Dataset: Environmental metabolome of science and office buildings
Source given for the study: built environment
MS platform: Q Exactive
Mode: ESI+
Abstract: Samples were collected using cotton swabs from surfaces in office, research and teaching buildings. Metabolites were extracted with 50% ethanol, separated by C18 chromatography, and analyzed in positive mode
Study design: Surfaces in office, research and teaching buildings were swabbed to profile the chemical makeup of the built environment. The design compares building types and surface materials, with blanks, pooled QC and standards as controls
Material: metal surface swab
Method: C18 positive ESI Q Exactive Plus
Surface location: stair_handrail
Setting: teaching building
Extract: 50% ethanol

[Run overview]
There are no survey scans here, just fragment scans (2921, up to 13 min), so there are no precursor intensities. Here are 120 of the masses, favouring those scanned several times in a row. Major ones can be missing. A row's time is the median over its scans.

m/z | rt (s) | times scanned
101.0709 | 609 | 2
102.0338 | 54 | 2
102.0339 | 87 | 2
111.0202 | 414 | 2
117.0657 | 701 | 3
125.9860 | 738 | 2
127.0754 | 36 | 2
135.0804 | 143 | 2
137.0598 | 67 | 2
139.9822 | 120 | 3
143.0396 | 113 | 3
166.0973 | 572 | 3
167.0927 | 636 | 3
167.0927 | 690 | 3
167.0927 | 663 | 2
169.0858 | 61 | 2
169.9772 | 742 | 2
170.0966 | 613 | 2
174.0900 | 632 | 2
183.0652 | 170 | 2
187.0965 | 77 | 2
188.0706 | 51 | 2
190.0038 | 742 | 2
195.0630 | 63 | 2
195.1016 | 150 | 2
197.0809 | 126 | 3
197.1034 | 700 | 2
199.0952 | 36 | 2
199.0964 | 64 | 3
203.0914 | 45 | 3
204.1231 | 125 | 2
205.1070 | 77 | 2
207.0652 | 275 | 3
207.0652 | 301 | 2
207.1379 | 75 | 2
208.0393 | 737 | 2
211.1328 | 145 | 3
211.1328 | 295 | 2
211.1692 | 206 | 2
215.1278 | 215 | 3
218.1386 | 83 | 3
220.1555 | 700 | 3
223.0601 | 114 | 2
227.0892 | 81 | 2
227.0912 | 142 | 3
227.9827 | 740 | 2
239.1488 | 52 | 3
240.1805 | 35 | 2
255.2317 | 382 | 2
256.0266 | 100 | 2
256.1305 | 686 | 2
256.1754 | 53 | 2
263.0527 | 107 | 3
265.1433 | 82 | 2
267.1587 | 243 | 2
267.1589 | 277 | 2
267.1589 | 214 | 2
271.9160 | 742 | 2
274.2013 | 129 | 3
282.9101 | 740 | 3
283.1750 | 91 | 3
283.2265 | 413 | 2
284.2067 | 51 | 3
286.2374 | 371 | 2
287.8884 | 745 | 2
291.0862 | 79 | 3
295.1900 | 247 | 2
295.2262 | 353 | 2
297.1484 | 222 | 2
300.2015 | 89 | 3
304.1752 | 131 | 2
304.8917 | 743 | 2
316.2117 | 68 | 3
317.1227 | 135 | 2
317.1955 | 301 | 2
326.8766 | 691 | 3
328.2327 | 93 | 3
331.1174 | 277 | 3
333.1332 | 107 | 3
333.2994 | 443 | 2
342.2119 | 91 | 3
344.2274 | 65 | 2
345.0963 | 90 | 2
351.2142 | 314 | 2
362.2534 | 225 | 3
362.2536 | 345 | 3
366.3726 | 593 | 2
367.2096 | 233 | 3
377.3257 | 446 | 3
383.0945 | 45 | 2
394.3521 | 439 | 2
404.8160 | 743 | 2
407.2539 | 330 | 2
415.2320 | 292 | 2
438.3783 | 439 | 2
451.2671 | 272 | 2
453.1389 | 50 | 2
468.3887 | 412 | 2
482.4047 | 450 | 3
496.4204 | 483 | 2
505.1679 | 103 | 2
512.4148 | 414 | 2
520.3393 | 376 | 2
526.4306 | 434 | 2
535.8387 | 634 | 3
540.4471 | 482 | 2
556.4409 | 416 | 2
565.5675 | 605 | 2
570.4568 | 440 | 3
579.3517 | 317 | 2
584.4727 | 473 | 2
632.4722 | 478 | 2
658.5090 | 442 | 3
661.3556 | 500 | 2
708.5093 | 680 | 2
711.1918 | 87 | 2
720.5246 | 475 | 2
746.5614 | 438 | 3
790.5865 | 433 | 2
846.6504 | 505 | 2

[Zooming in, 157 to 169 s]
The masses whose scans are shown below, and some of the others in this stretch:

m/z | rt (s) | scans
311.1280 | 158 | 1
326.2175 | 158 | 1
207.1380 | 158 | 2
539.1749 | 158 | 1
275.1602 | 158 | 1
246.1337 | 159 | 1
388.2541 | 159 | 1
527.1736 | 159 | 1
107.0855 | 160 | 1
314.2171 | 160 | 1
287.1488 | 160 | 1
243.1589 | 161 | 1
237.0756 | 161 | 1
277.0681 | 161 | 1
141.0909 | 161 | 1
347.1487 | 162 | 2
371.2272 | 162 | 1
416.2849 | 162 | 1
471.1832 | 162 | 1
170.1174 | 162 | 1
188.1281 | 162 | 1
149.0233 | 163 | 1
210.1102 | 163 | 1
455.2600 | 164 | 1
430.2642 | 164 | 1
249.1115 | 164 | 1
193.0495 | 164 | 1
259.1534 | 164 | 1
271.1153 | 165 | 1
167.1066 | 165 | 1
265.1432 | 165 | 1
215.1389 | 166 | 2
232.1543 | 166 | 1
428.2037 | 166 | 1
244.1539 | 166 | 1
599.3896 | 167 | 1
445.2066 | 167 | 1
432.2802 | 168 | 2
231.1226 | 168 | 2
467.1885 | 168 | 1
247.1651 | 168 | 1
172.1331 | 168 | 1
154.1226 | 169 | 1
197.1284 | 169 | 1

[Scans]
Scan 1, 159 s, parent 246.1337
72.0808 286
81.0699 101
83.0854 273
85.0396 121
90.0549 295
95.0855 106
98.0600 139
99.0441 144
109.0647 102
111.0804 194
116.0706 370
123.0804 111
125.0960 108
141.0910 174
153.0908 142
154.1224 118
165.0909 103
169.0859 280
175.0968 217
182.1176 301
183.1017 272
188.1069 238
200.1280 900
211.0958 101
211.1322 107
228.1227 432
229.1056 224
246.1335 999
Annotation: C11H20NO5+; most likely C11H19NO5 as [M+H]+. No structure assigned. Estimated probability 0.95. Class: Carboxylic acids and derivatives.
Peaks:
  72.0808: C4H10N+
  81.0699: C6H9+
  83.0854: C6H11+
  90.0549: C3H8NO2+
  95.0855: C7H11+
  98.0600: C5H8NO+
  99.0441: C5H7O2+
  109.0647: C7H9O+
  111.0804: C7H11O+
  116.0706: C5H10NO2+
  123.0804: C8H11O+
  125.0960: C8H13O+
  141.0910: C8H13O2+
  153.0908: C9H13O2+
  154.1224: C9H16NO+
  165.0909: C10H13O2+
  169.0859: C9H13O3+
  175.0968: C8H15O4+
  182.1176: C10H16NO2+
  183.1017: C10H15O3+
  200.1280: C10H18NO3+
  211.0958: C11H15O4+
  228.1227: C11H18NO4+
  246.1335: precursor
Chance of each structure for C11H19NO5 [M+H]+:
  0.07 CC(NC(=O)CCCCCCC(=O)O)C(=O)O (in silico)
  0.03 9-(carboxymethylamino)-9-oxononanoic acid, O=C(O)CCCCCCCC(=O)NCC(=O)O (in silico)
  0.90 not listed

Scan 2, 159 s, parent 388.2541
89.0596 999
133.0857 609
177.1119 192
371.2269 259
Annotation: Best structure, with high confidence: Octaethylene glycol, OCCOCCOCCOCCOCCOCCOCCOCCO (C16H34O9, [M+NH4]+). Estimated probability 0.91. Class: Organooxygen compounds.
Peaks:
  89.0596: C4H9O2+ (*CCOCCO)
  133.0857: C6H13O3+ (*CCOCCOCCO)
  177.1119: C8H17O4+ (*CCOCCOCCOCCO)
  371.2269: C16H35O9+
Chance of each structure for C16H34O9 [M+NH4]+:
  0.91 Octaethylene glycol, OCCOCCOCCOCCOCCOCCOCCOCCO
  0.09 not listed

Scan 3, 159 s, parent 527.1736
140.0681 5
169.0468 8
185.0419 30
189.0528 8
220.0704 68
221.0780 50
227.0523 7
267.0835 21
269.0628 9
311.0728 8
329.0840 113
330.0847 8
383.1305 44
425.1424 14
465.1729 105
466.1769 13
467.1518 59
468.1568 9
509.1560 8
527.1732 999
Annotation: C22H32NaO13+; most likely C22H32O13 as [M+Na]+. No structure assigned. Estimated probability 0.99. Class: Saccharolipids.
Peaks:
  169.0468: C6H10NaO4+
  185.0419: C6H10NaO5+
  189.0528: C9H10NaO3+
  220.0704: C10H13NaO4+•
  221.0780: C10H14NaO4+
  227.0523: C8H12NaO6+
  267.0835: C11H16NaO6+
  269.0628: C10H14NaO7+
  311.0728: C12H16NaO8+
  329.0840: C12H18NaO9+
  383.1305: C16H24NaO9+
  465.1729: C21H30NaO10+
  467.1518: C20H28NaO11+
  527.1732: precursor
Chance of each structure for C22H32O13 [M+Na]+:
  0.10 COc1cc(CCO)cc(OC)c1OC1OC(COC(=O)CC(C)(O)CC(=O)O)C(O)C(O)C1O (in silico)
  0.04 COc1cc(CC(O)CO)ccc1OC1OC(COC(=O)CC(C)(O)CC(=O)O)C(O)C(O)C1O (in silico)
  0.86 not listed

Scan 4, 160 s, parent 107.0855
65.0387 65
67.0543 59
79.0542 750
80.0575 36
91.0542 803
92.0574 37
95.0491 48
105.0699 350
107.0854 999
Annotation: Composition C8H11+; not identified further. Estimated probability 1.00.
Peaks:
  65.0387: C5H5+
  67.0543: C5H7+
  79.0542: C6H7+
  91.0542: C7H7+
  107.0854: precursor

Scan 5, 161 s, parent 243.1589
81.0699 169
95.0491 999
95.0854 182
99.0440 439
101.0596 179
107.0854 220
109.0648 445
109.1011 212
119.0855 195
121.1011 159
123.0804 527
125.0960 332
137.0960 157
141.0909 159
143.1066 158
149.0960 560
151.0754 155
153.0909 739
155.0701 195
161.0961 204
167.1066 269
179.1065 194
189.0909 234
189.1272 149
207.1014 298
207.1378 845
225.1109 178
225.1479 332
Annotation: C13H23O4+; most likely C13H22O4 as [M+H]+. No structure assigned. Estimated probability 0.92.
Peaks:
  81.0699: C6H9+
  95.0491: C6H7O+
  95.0854: C7H11+
  99.0440: C5H7O2+
  101.0596: C5H9O2+
  107.0854: C8H11+
  109.0648: C7H9O+
  109.1011: C8H13+
  119.0855: C9H11+
  121.1011: C9H13+
  123.0804: C8H11O+
  125.0960: C8H13O+
  137.0960: C9H13O+
  141.0909: C8H13O2+
  143.1066: C8H15O2+
  149.0960: C10H13O+
  153.0909: C9H13O2+
  155.0701: C8H11O3+
  161.0961: C11H13O+
  167.1066: C10H15O2+
  179.1065: C11H15O2+
  189.1272: C13H17O+
  207.1378: C13H19O2+
  225.1479: C13H21O3+

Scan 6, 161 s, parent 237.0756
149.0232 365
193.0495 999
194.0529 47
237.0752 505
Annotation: Composition C12H13O5+; not identified further. Estimated probability 0.97.
Peaks:
  149.0232: C8H5O3+
  193.0495: C10H9O4+
  237.0752: precursor
Chance of each structure:
  0.25 Bis(2-Hydroxyethyl) terephthalate, O=C(OCCO)c1ccc(C(=O)OCCO)cc1 as [M+H-H2O]+
  0.08 O=C1OCCOCCOC(=O)c2ccccc21 as [M+H]+
  0.07 O=C1OCCOCCOC(=O)c2cccc1c2 as [M+H]+
  0.07 O=C1OCCOCCOC(=O)c2ccc1cc2 as [M+H]+
  0.53 not listed

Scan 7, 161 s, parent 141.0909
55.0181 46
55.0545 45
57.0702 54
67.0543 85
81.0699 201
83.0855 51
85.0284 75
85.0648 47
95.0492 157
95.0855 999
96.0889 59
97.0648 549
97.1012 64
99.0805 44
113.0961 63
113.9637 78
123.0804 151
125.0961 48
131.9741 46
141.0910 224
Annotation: Composition C8H13O2+; not identified further. Estimated probability 1.00.
Peaks:
  55.0181: C3H3O+
  55.0545: C4H7+
  57.0702: C4H9+
  67.0543: C5H7+
  81.0699: C6H9+
  83.0855: C6H11+
  85.0284: C4H5O2+
  85.0648: C5H9O+
  95.0492: C6H7O+
  95.0855: C7H11+
  97.0648: C6H9O+
  97.1012: C7H13+
  99.0805: C6H11O+
  113.0961: C7H13O+
  123.0804: C8H11O+
  141.0910: precursor

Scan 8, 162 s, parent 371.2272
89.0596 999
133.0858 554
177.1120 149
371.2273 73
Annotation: Appears at about the same time as scan 2, and together they fit one molecule, C16H34O9, as [M+NH4]+ there and [M+H]+ here. Best structure, with high confidence: Octaethylene glycol, OCCOCCOCCOCCOCCOCCOCCOCCO (C16H34O9, [M+H]+). Estimated probability 0.92. Class: Organooxygen compounds.
Peaks:
  89.0596: C4H9O2+ (*CCOCCO)
  133.0858: C6H13O3+ (*CCOCCOCCO)
  177.1120: C8H17O4+ (*CCOCCOCCOCCO)
  371.2273: precursor
Chance of each structure for C16H34O9 [M+H]+:
  0.92 Octaethylene glycol, OCCOCCOCCOCCOCCOCCOCCOCCO
  0.08 not listed

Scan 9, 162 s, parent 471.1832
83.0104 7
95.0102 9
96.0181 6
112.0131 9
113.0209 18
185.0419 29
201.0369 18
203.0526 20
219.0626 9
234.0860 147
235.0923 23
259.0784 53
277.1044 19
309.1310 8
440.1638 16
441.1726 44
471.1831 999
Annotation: C20H32NaO11+; most likely C20H32O11 as [M+Na]+. No structure assigned. Estimated probability 1.00. Class: Benzene and substituted derivatives.
Peaks:
  83.0104: C2H4NaO2+
  95.0102: C3H4NaO2+
  113.0209: C3H6NaO3+
  185.0419: C6H10NaO5+
  201.0369: C6H10NaO6+
  203.0526: C6H12NaO6+
  219.0626: C10H12NaO4+
  234.0860: C11H15NaO4+•
  259.0784: C9H16NaO7+
  277.1044: C13H18NaO5+
  309.1310: C14H22NaO6+
  440.1638: C19H29NaO10+•
  441.1726: C19H30NaO10+
  471.1831: precursor
Chance of each structure for C20H32O11 [M+Na]+:
  0.19 COc1cc(CCCO)cc(OC)c1OC(CO)COC1OC(CO)C(O)C(O)C1O (in silico)
  0.13 COc1cc(OC(CO)COC2OC(CO)C(O)C(O)C2O)c(OC)cc1CCCO
  0.68 not listed

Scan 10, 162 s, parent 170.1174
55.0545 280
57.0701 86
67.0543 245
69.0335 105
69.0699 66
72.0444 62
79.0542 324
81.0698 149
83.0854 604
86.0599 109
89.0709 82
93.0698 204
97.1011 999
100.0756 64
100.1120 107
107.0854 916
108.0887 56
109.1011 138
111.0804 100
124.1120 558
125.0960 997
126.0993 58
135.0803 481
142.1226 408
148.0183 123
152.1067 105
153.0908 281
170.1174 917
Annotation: Composition C9H16NO2+; not identified further. Estimated probability 1.00.
Peaks:
  55.0545: C4H7+
  57.0701: C4H9+
  67.0543: C5H7+
  69.0335: C4H5O+
  69.0699: C5H9+
  72.0444: C3H6NO+
  79.0542: C6H7+
  81.0698: C6H9+
  83.0854: C6H11+
  86.0599: C4H8NO+
  93.0698: C7H9+
  97.1011: C7H13+
  100.0756: C5H10NO+
  100.1120: C6H14N+
  107.0854: C8H11+
  109.1011: C8H13+
  111.0804: C7H11O+
  124.1120: C8H14N+
  125.0960: C8H13O+
  135.0803: C9H11O+
  142.1226: C8H16NO+
  152.1067: C9H14NO+
  153.0908: C9H13O2+
  170.1174: precursor

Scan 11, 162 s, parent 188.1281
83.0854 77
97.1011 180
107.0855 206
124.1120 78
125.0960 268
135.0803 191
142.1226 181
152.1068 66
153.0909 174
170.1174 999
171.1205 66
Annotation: Composition C9H18NO3+; not identified further. Estimated probability 1.00. Class: Fatty Acyls.
Peaks:
  83.0854: C6H11+
  97.1011: C7H13+
  107.0855: C8H11+
  124.1120: C8H14N+
  125.0960: C8H13O+
  135.0803: C9H11O+
  142.1226: C8H16NO+
  152.1068: C9H14NO+
  153.0909: C9H13O2+
  170.1174: C9H16NO2+

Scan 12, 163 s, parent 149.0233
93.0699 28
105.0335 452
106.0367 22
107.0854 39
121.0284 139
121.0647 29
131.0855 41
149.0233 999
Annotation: Composition C8H5O3+; not identified further. Estimated probability 1.00.
Peaks:
  105.0335: C7H5O+
  121.0284: C7H5O2+
  149.0233: precursor

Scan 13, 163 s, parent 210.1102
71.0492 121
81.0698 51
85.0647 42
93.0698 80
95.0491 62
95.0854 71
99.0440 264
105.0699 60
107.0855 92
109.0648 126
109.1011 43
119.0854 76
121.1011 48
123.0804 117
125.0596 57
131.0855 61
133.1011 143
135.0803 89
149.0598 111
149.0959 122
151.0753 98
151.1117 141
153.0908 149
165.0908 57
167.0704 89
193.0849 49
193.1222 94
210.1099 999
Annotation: Composition C9H17NNaO3+; not identified further. This ion alone may not settle the call. Estimated probability 0.94.
Peaks:
  71.0492: C4H7O+
  81.0698: C6H9+
  85.0647: C5H9O+
  93.0698: C7H9+
  95.0491: C6H7O+
  95.0854: C7H11+
  99.0440: C5H7O2+
  105.0699: C8H9+
  107.0855: C8H11+
  109.0648: C7H9O+
  109.1011: C8H13+
  119.0854: C9H11+
  121.1011: C9H13+
  123.0804: C8H11O+
  125.0596: C7H9O2+
  135.0803: C9H11O+
  151.0753: C9H11O2+
  153.0908: C9H13O2+
  210.1099: precursor

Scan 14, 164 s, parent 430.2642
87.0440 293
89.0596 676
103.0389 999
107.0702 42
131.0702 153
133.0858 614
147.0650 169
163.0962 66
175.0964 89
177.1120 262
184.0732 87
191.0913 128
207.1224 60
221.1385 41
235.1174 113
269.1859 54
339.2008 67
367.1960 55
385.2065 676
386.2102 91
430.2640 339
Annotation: C18H40NO10+; most likely C18H36O10 as [M+NH4]+. No structure assigned. Estimated probability 0.94.
Peaks:
  87.0440: C4H7O2+
  89.0596: C4H9O2+
  103.0389: C4H7O3+
  107.0702: C4H11O3+
  131.0702: C6H11O3+
  133.0858: C6H13O3+
  147.0650: C6H11O4+
  163.0962: C7H15O4+
  175.0964: C8H15O4+
  177.1120: C8H17O4+
  191.0913: C8H15O5+
  207.1224: C9H19O5+
  221.1385: C10H21O5+
  235.1174: C10H19O6+
  339.2008: C15H31O8+
  367.1960: C16H31O9+
  385.2065: C16H33O10+
  430.2640: precursor
Chance of each structure for C18H36O10 [M+NH4]+:
  0.35 CCOC(=O)COCCOCCOCCOCCOCCOCCOCCO
  0.13 COC(=O)CCOCCOCCOCCOCCOCCOCCOCCO
  0.52 not listed

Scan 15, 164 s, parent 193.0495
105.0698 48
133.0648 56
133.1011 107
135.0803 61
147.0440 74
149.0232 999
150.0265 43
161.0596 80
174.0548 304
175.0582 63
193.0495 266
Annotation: Composition C10H9O4+; not identified further. May be an in-source fragment. Estimated probability 1.00.
Peaks:
  105.0698: C8H9+
  147.0440: C9H7O2+
  149.0232: C8H5O3+
  193.0495: precursor

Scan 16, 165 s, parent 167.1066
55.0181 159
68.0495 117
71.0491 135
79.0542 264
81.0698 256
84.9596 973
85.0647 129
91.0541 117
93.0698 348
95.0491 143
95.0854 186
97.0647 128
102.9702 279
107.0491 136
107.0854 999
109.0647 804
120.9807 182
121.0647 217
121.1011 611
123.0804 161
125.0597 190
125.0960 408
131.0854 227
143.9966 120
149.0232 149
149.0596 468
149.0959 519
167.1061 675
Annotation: Composition C10H15O2+; not identified further. Estimated probability 1.00.
Peaks:
  55.0181: C3H3O+
  71.0491: C4H7O+
  79.0542: C6H7+
  81.0698: C6H9+
  85.0647: C5H9O+
  91.0541: C7H7+
  93.0698: C7H9+
  95.0491: C6H7O+
  95.0854: C7H11+
  97.0647: C6H9O+
  107.0491: C7H7O+
  107.0854: C8H11+
  109.0647: C7H9O+
  121.0647: C8H9O+
  121.1011: C9H13+
  123.0804: C8H11O+
  125.0597: C7H9O2+
  125.0960: C8H13O+
  131.0854: C10H11+
  149.0959: C10H13O+
  167.1061: precursor

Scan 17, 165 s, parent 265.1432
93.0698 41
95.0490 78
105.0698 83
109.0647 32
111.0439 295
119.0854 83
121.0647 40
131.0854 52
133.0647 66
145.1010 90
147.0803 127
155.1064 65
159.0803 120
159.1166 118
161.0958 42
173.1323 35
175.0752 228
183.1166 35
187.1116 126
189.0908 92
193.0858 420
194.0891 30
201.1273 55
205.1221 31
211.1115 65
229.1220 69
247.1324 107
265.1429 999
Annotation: Composition C15H21O4+; not identified further. Estimated probability 1.00.
Peaks:
  93.0698: C7H9+
  95.0490: C6H7O+
  105.0698: C8H9+
  109.0647: C7H9O+
  111.0439: C6H7O2+
  119.0854: C9H11+
  121.0647: C8H9O+
  131.0854: C10H11+
  133.0647: C9H9O+
  145.1010: C11H13+
  147.0803: C10H11O+
  155.1064: C9H15O2+
  159.0803: C11H11O+
  159.1166: C12H15+
  161.0958: C11H13O+
  173.1323: C13H17+
  175.0752: C11H11O2+
  183.1166: C14H15+
  187.1116: C13H15O+
  189.0908: C12H13O2+
  193.0858: C11H13O3+
  201.1273: C14H17O+
  205.1221: C13H17O2+
  211.1115: C15H15O+
  229.1220: C15H17O2+
  247.1324: C15H19O3+
  265.1429: precursor

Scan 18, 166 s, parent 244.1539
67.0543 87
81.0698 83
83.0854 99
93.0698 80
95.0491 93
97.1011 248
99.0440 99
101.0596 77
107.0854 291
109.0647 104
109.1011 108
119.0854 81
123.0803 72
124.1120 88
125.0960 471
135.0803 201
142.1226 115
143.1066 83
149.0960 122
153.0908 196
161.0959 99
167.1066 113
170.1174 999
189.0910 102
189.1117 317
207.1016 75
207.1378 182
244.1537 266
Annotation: Composition C12H22NO4+; not identified further. Estimated probability 1.00.
Peaks:
  67.0543: C5H7+
  81.0698: C6H9+
  83.0854: C6H11+
  93.0698: C7H9+
  95.0491: C6H7O+
  97.1011: C7H13+
  99.0440: C5H7O2+
  101.0596: C5H9O2+
  107.0854: C8H11+
  109.0647: C7H9O+
  109.1011: C8H13+
  119.0854: C9H11+
  123.0803: C8H11O+
  124.1120: C8H14N+
  125.0960: C8H13O+
  135.0803: C9H11O+
  142.1226: C8H16NO+
  143.1066: C8H15O2+
  149.0960: C10H13O+
  153.0908: C9H13O2+
  161.0959: C11H13O+
  167.1066: C10H15O2+
  170.1174: C9H16NO2+
  189.1117: C9H17O4+
  244.1537: precursor

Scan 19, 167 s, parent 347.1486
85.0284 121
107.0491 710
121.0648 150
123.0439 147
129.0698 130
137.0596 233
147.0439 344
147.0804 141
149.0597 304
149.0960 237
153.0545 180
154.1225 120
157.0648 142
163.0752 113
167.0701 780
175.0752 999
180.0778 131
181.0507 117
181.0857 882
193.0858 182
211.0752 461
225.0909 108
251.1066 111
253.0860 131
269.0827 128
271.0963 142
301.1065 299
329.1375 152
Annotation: Composition C19H23O6+; not identified further. Estimated probability 1.00.
Peaks:
  85.0284: C4H5O2+
  107.0491: C7H7O+
  121.0648: C8H9O+
  123.0439: C7H7O2+
  129.0698: C10H9+
  137.0596: C8H9O2+
  147.0439: C9H7O2+
  147.0804: C10H11O+
  149.0597: C9H9O2+
  149.0960: C10H13O+
  153.0545: C8H9O3+
  157.0648: C11H9O+
  163.0752: C10H11O2+
  167.0701: C9H11O3+
  175.0752: C11H11O2+
  180.0778: C10H12O3+•
  181.0857: C10H13O3+
  193.0858: C11H13O3+
  211.0752: C14H11O2+
  225.0909: C15H13O2+
  251.1066: C17H15O2+
  253.0860: C16H13O3+
  271.0963: C16H15O4+
  301.1065: C17H17O5+
  329.1375: C19H21O5+

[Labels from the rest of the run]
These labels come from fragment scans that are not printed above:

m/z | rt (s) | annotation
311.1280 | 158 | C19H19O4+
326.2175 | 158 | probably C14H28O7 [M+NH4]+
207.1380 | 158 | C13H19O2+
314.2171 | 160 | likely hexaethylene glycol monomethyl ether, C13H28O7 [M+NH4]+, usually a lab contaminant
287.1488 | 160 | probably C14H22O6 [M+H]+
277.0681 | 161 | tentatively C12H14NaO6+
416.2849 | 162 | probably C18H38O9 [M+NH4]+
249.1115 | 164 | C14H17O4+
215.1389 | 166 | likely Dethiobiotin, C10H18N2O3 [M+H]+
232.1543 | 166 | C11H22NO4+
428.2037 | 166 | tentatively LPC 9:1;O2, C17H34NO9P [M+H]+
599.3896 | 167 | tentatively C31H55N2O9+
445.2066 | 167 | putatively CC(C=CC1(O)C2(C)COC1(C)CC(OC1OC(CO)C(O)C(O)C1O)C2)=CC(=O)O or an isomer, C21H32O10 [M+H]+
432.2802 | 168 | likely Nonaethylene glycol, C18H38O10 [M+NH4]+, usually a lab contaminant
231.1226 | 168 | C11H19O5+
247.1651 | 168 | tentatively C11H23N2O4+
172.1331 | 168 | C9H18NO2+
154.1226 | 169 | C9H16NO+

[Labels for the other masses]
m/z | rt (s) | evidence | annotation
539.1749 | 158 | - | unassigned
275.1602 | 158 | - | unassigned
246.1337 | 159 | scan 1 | probably C11H19NO5 [M+H]+
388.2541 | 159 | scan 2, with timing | probably [M+NH4]+ of the molecule that gives 371.2272 (Octaethylene glycol), usually a lab contaminant
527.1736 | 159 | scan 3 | probably C22H32O13 [M+Na]+
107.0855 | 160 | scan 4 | C8H11+
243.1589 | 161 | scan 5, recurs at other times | probably C13H22O4 [M+H]+ (perhaps background, or a peak's tail)
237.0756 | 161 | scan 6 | C12H13O5+
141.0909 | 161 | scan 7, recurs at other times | C8H13O2+ (perhaps background, or a peak's tail)
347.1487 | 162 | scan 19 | C19H23O6+
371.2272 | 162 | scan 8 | Octaethylene glycol, C16H34O9 [M+H]+, usually a lab contaminant
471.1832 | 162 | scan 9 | probably C20H32O11 [M+Na]+
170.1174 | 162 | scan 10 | C9H16NO2+
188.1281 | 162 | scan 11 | C9H18NO3+
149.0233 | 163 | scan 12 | C8H5O3+
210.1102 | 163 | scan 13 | probably C9H17NNaO3+
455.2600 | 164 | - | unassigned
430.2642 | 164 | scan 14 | probably C18H36O10 [M+NH4]+
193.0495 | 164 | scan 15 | C10H9O4+
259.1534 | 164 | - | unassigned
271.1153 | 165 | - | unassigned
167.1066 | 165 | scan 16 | C10H15O2+
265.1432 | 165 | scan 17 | C15H21O4+
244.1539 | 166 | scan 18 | C12H22NO4+
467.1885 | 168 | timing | probably [M+Na]+ of the molecule that gives 445.2066 (C21H32O10)
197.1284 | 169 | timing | probably [M+H-H2O]+ of the molecule that gives 215.1389 (likely Dethiobiotin)

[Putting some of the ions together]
- At 162 s, 2 masses probably come from one molecule, Octaethylene glycol (C16H34O9), usually a lab contaminant: 371.2272 [M+H]+ and 388.2541 [M+NH4]+.
- At 166 s, 2 masses probably come from one molecule, likely Dethiobiotin (C10H18N2O3): 215.1389 [M+H]+ and 197.1284 [M+H-H2O]+.
- At 167 s, 2 masses probably come from one molecule, putatively CC(C=CC1(O)C2(C)COC1(C)CC(OC1OC(CO)C(O)C(O)C1O)C2)=CC(=O)O or an isomer (C21H32O10): 445.2066 [M+H]+ and 467.1885 [M+Na]+.